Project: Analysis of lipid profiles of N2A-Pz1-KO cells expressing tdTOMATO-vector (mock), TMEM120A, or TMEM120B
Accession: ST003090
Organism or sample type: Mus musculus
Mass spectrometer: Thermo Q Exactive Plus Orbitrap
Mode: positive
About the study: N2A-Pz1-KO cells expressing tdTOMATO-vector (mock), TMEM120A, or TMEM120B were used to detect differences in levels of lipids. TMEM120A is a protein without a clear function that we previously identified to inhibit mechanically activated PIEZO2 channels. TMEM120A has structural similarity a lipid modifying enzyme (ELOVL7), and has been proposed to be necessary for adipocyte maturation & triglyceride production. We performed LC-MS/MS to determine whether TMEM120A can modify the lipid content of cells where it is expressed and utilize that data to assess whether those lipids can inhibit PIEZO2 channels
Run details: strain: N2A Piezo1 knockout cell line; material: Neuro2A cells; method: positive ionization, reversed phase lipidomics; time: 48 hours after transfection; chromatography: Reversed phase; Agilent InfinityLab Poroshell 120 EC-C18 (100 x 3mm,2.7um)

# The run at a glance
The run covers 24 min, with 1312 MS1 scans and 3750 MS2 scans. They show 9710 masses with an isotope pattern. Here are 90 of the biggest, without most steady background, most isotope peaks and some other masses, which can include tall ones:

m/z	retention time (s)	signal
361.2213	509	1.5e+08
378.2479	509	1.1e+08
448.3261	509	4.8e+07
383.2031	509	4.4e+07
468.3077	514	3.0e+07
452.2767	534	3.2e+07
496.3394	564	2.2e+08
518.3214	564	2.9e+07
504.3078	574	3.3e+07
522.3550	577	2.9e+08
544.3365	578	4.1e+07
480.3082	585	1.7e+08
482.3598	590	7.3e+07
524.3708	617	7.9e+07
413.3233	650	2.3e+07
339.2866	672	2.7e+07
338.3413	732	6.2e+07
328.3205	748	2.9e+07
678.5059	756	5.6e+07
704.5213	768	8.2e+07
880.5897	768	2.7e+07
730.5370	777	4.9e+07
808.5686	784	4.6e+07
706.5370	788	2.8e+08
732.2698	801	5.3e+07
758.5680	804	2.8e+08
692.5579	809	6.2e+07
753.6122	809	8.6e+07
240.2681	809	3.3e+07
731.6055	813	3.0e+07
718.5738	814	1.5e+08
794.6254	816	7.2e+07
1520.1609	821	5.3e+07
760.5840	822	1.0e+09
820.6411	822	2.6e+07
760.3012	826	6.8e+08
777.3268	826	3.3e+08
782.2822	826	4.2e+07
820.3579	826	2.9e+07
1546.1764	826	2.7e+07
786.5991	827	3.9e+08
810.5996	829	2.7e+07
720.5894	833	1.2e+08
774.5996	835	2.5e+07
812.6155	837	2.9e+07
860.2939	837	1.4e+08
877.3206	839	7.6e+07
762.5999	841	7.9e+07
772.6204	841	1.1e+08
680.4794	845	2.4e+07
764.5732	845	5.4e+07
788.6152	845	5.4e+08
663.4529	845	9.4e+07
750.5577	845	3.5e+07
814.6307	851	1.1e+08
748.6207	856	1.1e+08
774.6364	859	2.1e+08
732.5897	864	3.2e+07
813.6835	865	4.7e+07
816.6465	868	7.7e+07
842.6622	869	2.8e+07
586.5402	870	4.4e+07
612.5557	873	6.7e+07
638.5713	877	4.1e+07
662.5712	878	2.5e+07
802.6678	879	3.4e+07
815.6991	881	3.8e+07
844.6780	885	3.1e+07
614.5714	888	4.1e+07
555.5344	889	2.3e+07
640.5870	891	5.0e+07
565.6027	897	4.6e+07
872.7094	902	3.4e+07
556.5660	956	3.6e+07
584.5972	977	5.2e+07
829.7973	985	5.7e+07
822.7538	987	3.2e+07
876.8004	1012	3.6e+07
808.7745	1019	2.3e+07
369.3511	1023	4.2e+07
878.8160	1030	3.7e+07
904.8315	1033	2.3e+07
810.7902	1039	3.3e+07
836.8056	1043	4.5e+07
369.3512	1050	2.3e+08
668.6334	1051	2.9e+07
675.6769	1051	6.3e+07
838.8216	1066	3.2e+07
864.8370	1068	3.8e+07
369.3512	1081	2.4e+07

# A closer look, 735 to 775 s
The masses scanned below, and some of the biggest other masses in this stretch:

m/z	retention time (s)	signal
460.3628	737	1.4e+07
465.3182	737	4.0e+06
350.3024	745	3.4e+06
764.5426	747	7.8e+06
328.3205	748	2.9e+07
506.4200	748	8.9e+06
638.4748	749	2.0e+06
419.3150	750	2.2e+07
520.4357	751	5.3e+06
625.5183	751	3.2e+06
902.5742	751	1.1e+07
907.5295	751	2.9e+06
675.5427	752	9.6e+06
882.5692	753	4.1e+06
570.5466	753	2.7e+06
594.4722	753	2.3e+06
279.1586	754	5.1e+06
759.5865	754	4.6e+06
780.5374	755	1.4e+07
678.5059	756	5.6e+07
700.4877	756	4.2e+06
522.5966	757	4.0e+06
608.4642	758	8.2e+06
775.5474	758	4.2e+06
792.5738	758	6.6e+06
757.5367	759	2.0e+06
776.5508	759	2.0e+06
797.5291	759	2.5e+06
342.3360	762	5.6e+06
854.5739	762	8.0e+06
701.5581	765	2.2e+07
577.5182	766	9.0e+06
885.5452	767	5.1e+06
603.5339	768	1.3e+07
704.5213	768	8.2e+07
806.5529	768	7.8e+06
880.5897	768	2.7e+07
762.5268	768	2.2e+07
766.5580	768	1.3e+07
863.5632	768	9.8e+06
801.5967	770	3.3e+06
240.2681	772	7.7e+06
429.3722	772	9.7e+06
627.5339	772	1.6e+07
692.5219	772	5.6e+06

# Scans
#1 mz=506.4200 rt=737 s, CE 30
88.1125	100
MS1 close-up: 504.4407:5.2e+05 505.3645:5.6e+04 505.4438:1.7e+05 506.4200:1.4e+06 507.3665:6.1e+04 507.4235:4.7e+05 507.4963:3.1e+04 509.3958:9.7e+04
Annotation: Ion formula probably C31H56NO4+.
Annotated peaks: 88.1125 C5H14N+

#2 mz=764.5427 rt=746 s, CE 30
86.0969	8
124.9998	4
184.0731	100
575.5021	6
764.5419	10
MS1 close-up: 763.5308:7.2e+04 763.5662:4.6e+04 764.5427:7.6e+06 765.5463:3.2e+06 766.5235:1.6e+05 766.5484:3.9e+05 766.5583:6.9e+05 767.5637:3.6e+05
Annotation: Ion formula probably C40H79NO10P+. Likely class: Glycerophospholipids.
Annotated peaks: 764.5419 C40H79NO10P+ precursor | 184.0731 C5H15NO4P+ | 86.0969 C5H12N+

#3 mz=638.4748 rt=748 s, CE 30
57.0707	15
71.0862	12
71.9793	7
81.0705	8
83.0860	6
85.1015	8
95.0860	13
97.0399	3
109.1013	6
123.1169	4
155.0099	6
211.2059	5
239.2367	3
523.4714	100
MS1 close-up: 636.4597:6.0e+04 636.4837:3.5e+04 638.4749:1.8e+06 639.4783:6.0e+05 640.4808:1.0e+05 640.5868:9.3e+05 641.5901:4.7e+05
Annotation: Ion formula probably C33H69NO8P+.

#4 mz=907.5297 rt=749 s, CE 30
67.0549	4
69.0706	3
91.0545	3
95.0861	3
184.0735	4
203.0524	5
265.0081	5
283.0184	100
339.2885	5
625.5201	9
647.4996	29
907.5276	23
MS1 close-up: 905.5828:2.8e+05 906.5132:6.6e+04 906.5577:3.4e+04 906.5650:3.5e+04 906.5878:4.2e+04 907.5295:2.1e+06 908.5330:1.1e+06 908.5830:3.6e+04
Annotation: Ion formula C47H81NaO13P+; adduct and structure open.

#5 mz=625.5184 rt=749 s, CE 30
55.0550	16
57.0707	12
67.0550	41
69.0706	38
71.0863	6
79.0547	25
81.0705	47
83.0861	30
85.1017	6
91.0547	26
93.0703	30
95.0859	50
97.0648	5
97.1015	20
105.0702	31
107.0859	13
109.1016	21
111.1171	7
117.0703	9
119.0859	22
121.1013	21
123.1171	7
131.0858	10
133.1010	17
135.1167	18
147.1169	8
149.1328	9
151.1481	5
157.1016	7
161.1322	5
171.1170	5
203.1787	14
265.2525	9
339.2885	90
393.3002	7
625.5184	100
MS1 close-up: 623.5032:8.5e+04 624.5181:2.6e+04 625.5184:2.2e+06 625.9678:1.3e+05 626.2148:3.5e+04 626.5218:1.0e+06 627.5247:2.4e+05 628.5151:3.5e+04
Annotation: Ion formula C41H69O4+; adduct and structure open. Likely class: Glycerolipids.
Annotated peaks: 625.5184 C41H69O4+ precursor | 393.3002 C24H41O4+ | 265.2525 C18H33O+ | 171.1170 C13H15+ | 161.1322 C12H17+ | 157.1016 C12H13+ | 151.1481 C11H19+ | 149.1328 C11H17+ | 147.1169 C11H15+ | 135.1167 C10H15+ | 133.1010 C10H13+ | 131.0858 C10H11+ | 123.1171 C9H15+ | 121.1013 C9H13+ | 119.0859 C9H11+ | 117.0703 C9H9+ | 111.1171 C8H15+ | 109.1016 C8H13+ | 107.0859 C8H11+ | 105.0702 C8H9+ | 97.1015 C7H13+ | 97.0648 C6H9O+ | 95.0859 C7H11+ | 93.0703 C7H9+ | 91.0547 C7H7+ | 85.1017 C6H13+ | 83.0861 C6H11+ | 81.0705 C6H9+ | 79.0547 C6H7+ | 71.0863 C5H11+ | 69.0706 C5H9+ | 67.0550 C5H7+ | 57.0707 C4H9+ | 55.0550 C4H7+

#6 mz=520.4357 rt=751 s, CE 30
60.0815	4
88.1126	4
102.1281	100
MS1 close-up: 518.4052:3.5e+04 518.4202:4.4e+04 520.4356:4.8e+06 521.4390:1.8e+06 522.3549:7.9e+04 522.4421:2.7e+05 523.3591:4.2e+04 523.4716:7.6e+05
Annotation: Small ions: 102.1281 C6H16N+. Formula candidates: C32H58NO4+ 0.89.

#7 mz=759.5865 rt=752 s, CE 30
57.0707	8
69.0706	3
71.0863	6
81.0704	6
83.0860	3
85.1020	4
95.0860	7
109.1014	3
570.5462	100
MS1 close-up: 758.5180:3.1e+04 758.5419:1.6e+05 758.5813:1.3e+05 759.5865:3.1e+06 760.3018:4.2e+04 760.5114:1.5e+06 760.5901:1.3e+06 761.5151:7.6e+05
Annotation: Small ions: 95.0860 C7H11+, 81.0704 C6H9+. Formula candidates: C45H79N2O7+ 0.21.

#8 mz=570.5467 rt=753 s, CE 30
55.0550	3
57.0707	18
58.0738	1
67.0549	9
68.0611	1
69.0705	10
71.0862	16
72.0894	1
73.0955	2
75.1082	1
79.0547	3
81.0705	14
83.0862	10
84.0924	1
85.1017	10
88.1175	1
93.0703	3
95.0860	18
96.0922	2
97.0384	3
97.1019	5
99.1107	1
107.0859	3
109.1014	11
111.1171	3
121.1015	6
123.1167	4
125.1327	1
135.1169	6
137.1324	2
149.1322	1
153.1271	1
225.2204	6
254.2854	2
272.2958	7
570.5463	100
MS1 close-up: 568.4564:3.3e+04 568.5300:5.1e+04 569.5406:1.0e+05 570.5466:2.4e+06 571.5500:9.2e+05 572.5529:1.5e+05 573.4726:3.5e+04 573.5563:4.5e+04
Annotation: Small ions: 137.1324 C10H17+, 135.1169 C10H15+, 125.1327 C9H17+, 123.1167 C9H15+, 121.1015 C9H13+, 111.1171 C8H15+, 109.1014 C8H13+, 107.0859 C8H11+, 97.1019 C7H13+, 95.0860 C7H11+, 93.0703 C7H9+, 85.1017 C6H13+, 83.0862 C6H11+, 81.0705 C6H9+, 79.0547 C6H7+.

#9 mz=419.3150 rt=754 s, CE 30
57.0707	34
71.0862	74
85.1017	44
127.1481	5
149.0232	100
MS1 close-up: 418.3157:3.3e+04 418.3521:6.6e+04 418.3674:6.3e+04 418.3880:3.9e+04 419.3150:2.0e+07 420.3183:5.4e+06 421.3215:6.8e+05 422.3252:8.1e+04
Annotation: C26H43O4+; most likely C26H42O4 as [M+H]+. No structure assigned. Likely class: Benzene and substituted derivatives.
Annotated peaks: 149.0232 C8H5O3+ | 127.1481 C9H19+ | 85.1017 C6H13+ | 71.0862 C5H11+ | 57.0707 C4H9+

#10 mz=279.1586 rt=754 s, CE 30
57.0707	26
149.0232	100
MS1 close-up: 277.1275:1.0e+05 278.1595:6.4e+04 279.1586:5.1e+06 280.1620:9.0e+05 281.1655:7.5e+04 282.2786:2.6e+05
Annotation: C16H23O4+; most likely C16H22O4 as [M+H]+. No structure assigned. Likely class: Benzene and substituted derivatives.
Annotated peaks: 149.0232 C8H5O3+ | 57.0707 C4H9+

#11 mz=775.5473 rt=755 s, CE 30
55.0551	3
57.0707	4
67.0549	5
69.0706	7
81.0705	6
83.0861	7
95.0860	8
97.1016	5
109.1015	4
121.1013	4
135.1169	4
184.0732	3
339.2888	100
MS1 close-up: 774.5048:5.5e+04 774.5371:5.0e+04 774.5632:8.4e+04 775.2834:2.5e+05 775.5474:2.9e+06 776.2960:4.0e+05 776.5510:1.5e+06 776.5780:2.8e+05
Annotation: Ion formula probably C42H80O10P+.

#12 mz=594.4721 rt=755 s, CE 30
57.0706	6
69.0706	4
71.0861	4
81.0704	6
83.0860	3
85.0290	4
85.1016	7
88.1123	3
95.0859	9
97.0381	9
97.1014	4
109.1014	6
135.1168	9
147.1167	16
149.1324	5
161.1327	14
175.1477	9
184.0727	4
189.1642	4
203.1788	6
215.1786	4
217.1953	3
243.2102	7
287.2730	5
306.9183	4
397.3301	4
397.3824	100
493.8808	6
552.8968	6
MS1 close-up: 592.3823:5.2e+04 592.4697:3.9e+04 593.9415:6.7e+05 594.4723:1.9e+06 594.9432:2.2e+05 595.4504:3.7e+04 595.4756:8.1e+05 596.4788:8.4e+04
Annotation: Ion formula C35H64NO6+; adduct and structure open.

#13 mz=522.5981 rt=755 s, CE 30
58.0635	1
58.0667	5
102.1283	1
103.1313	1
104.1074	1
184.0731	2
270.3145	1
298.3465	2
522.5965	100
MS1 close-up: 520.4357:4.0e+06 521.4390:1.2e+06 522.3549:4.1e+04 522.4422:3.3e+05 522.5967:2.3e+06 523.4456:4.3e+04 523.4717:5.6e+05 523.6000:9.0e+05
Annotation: Small ions: 104.1074 C5H14NO+, 102.1283 C6H16N+.

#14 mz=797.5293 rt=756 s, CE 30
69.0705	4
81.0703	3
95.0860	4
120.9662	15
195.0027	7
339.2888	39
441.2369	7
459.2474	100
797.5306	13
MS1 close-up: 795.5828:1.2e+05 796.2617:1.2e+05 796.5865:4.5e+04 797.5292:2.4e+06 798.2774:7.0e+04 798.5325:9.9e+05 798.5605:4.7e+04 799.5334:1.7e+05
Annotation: Elutes with scan 11, and together they fit one molecule, C42H79O10P, as [M+H]+ there and [M+Na]+ here. The ion is then C42H79NaO10P+.

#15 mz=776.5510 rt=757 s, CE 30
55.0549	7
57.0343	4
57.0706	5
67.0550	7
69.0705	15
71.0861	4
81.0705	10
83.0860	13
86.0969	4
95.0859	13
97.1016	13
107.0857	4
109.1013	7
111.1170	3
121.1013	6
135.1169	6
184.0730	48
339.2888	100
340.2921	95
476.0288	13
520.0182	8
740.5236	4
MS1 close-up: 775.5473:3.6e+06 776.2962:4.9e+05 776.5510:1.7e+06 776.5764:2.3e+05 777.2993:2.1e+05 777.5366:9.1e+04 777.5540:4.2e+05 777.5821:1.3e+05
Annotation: Small ions: 135.1169 C10H15+, 121.1013 C9H13+, 109.1013 C8H13+, 97.1016 C7H13+, 95.0859 C7H11+, 83.0860 C6H11+, 81.0705 C6H9+.

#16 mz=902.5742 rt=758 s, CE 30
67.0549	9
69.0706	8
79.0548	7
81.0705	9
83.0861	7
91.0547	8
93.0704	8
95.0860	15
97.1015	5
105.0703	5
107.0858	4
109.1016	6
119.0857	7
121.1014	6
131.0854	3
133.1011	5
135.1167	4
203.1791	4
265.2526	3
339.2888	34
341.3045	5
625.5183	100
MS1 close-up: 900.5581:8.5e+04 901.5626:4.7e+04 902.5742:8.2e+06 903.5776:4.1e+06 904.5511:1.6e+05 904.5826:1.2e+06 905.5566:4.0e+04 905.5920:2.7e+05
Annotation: phosphatidylinositol; PI 38:5; C47H81O13P; [M+NH4]+.
Annotated peaks: 625.5183 C34H74O7P+ | 203.1791 C15H23+ | 135.1167 C10H15+ | 133.1011 C10H13+ | 121.1014 C9H13+ | 119.0857 C9H11+ | 109.1016 C8H13+ | 107.0858 C8H11+ | 105.0703 C8H9+ | 97.1015 C7H13+ | 95.0860 C7H11+ | 93.0704 C7H9+ | 91.0547 C7H7+ | 83.0861 C6H11+ | 81.0705 C6H9+ | 79.0548 C6H7+ | 69.0706 C5H9+ | 67.0549 C5H7+

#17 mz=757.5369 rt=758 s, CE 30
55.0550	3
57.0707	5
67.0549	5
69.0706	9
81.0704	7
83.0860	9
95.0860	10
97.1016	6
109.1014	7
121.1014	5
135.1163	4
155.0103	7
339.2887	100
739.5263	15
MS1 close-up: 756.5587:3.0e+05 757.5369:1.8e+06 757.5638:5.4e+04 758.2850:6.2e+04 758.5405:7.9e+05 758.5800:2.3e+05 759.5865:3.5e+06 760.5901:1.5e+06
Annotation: C42H78O9P+; most likely C42H77O9P as [M+H]+. No structure assigned.

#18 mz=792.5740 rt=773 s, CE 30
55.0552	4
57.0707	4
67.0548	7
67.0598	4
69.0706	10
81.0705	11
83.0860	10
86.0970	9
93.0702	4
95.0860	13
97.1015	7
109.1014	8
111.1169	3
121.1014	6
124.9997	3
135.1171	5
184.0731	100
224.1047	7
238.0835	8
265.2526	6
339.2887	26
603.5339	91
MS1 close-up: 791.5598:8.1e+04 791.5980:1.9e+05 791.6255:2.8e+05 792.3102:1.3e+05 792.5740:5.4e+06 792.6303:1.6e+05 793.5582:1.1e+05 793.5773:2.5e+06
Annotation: This mass peaks at the same time as that of scan 11, and the two masses fit one molecule, C42H79O10P, as [M+H]+ there and [M+NH4]+ here. Level 3: PG 36:2 | C42H79O10P | [M+NH4]+.
Annotated peaks: 265.2526 C18H33O+ | 238.0835 C8H17NO5P+ | 224.1047 C8H19NO4P+ | 135.1171 C10H15+ | 121.1014 C9H13+ | 109.1014 C8H13+ | 97.1015 C7H13+ | 95.0860 C7H11+ | 83.0860 C6H11+ | 81.0705 C6H9+ | 69.0706 C5H9+ | 67.0548 C5H7+ | 57.0707 C4H9+ | 55.0552 C4H7+

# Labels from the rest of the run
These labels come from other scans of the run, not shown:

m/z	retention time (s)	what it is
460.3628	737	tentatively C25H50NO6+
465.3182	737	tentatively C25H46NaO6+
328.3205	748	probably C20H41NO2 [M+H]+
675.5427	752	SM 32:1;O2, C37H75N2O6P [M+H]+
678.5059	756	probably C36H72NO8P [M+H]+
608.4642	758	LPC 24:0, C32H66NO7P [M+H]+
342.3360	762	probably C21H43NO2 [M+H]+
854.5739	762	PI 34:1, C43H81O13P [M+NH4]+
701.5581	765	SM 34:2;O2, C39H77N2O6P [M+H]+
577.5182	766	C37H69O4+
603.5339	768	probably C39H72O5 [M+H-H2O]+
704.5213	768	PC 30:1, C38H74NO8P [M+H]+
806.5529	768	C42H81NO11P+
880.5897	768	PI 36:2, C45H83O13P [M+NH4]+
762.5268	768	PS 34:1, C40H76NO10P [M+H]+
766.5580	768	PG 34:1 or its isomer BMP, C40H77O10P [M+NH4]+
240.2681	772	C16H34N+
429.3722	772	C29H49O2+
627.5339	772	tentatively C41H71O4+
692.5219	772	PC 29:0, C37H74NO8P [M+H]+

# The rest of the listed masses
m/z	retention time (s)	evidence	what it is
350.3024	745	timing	probably [M+Na]+ of the molecule that gives 328.3205 (C20H41NO2)
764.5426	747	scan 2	tentatively C40H79NO10P+
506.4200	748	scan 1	tentatively C31H56NO4+
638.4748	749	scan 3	tentatively C33H69NO8P+
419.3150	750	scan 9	probably C26H42O4 [M+H]+
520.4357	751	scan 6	unknown
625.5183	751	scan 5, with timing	C41H69O4+, probably an in-source fragment of the molecule that gives 902.5742 (PI 38:5)
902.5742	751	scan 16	PI 38:5, C47H81O13P [M+NH4]+
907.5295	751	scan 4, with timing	probably [M+Na]+ of the molecule that gives 902.5742 (PI 38:5)
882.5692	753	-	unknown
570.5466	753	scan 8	unknown
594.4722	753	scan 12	probably C35H64NO6+
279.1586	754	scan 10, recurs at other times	probably C16H22O4 [M+H]+ (perhaps background, or a peak's tail)
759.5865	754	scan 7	unknown
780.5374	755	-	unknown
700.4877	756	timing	probably [M+Na]+ of the molecule that gives 678.5059 (C36H72NO8P)
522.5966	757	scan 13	unknown
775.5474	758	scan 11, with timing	probably [M+H]+ of the molecule that gives 792.5738 (PG 36:2 or its isomer BMP)
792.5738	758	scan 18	PG 36:2 or its isomer BMP, C42H79O10P [M+NH4]+
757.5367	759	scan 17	probably C42H77O9P [M+H]+
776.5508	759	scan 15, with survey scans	probably an isotope peak of 775.5474
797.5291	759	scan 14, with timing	probably [M+Na]+ of the molecule that gives 792.5738 (PG 36:2 or its isomer BMP)
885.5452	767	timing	probably [M+Na]+ of the molecule that gives 880.5897 (PI 36:2)
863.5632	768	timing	probably [M+H]+ of the molecule that gives 880.5897 (PI 36:2)
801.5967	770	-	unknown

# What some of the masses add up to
- At 748 s, 2 masses probably come from one molecule, C20H41NO2: 328.3205 [M+H]+ and 350.3024 [M+Na]+.
- At 751 s, 3 masses probably come from one molecule, PI 38:5 (C47H81O13P): 902.5742 [M+NH4]+, 907.5295 [M+Na]+ and 625.5183 fragment.
- At 756 s, 2 masses probably come from one molecule, C36H72NO8P: 678.5059 [M+H]+ and 700.4877 [M+Na]+.
- At 758 s, 3 masses probably come from one molecule, PG 36:2 or its isomer BMP (C42H79O10P): 792.5738 [M+NH4]+, 775.5474 [M+H]+ and 797.5291 [M+Na]+.
- At 768 s, 3 masses probably come from one molecule, PI 36:2 (C45H83O13P): 880.5897 [M+NH4]+, 863.5632 [M+H]+ and 885.5452 [M+Na]+.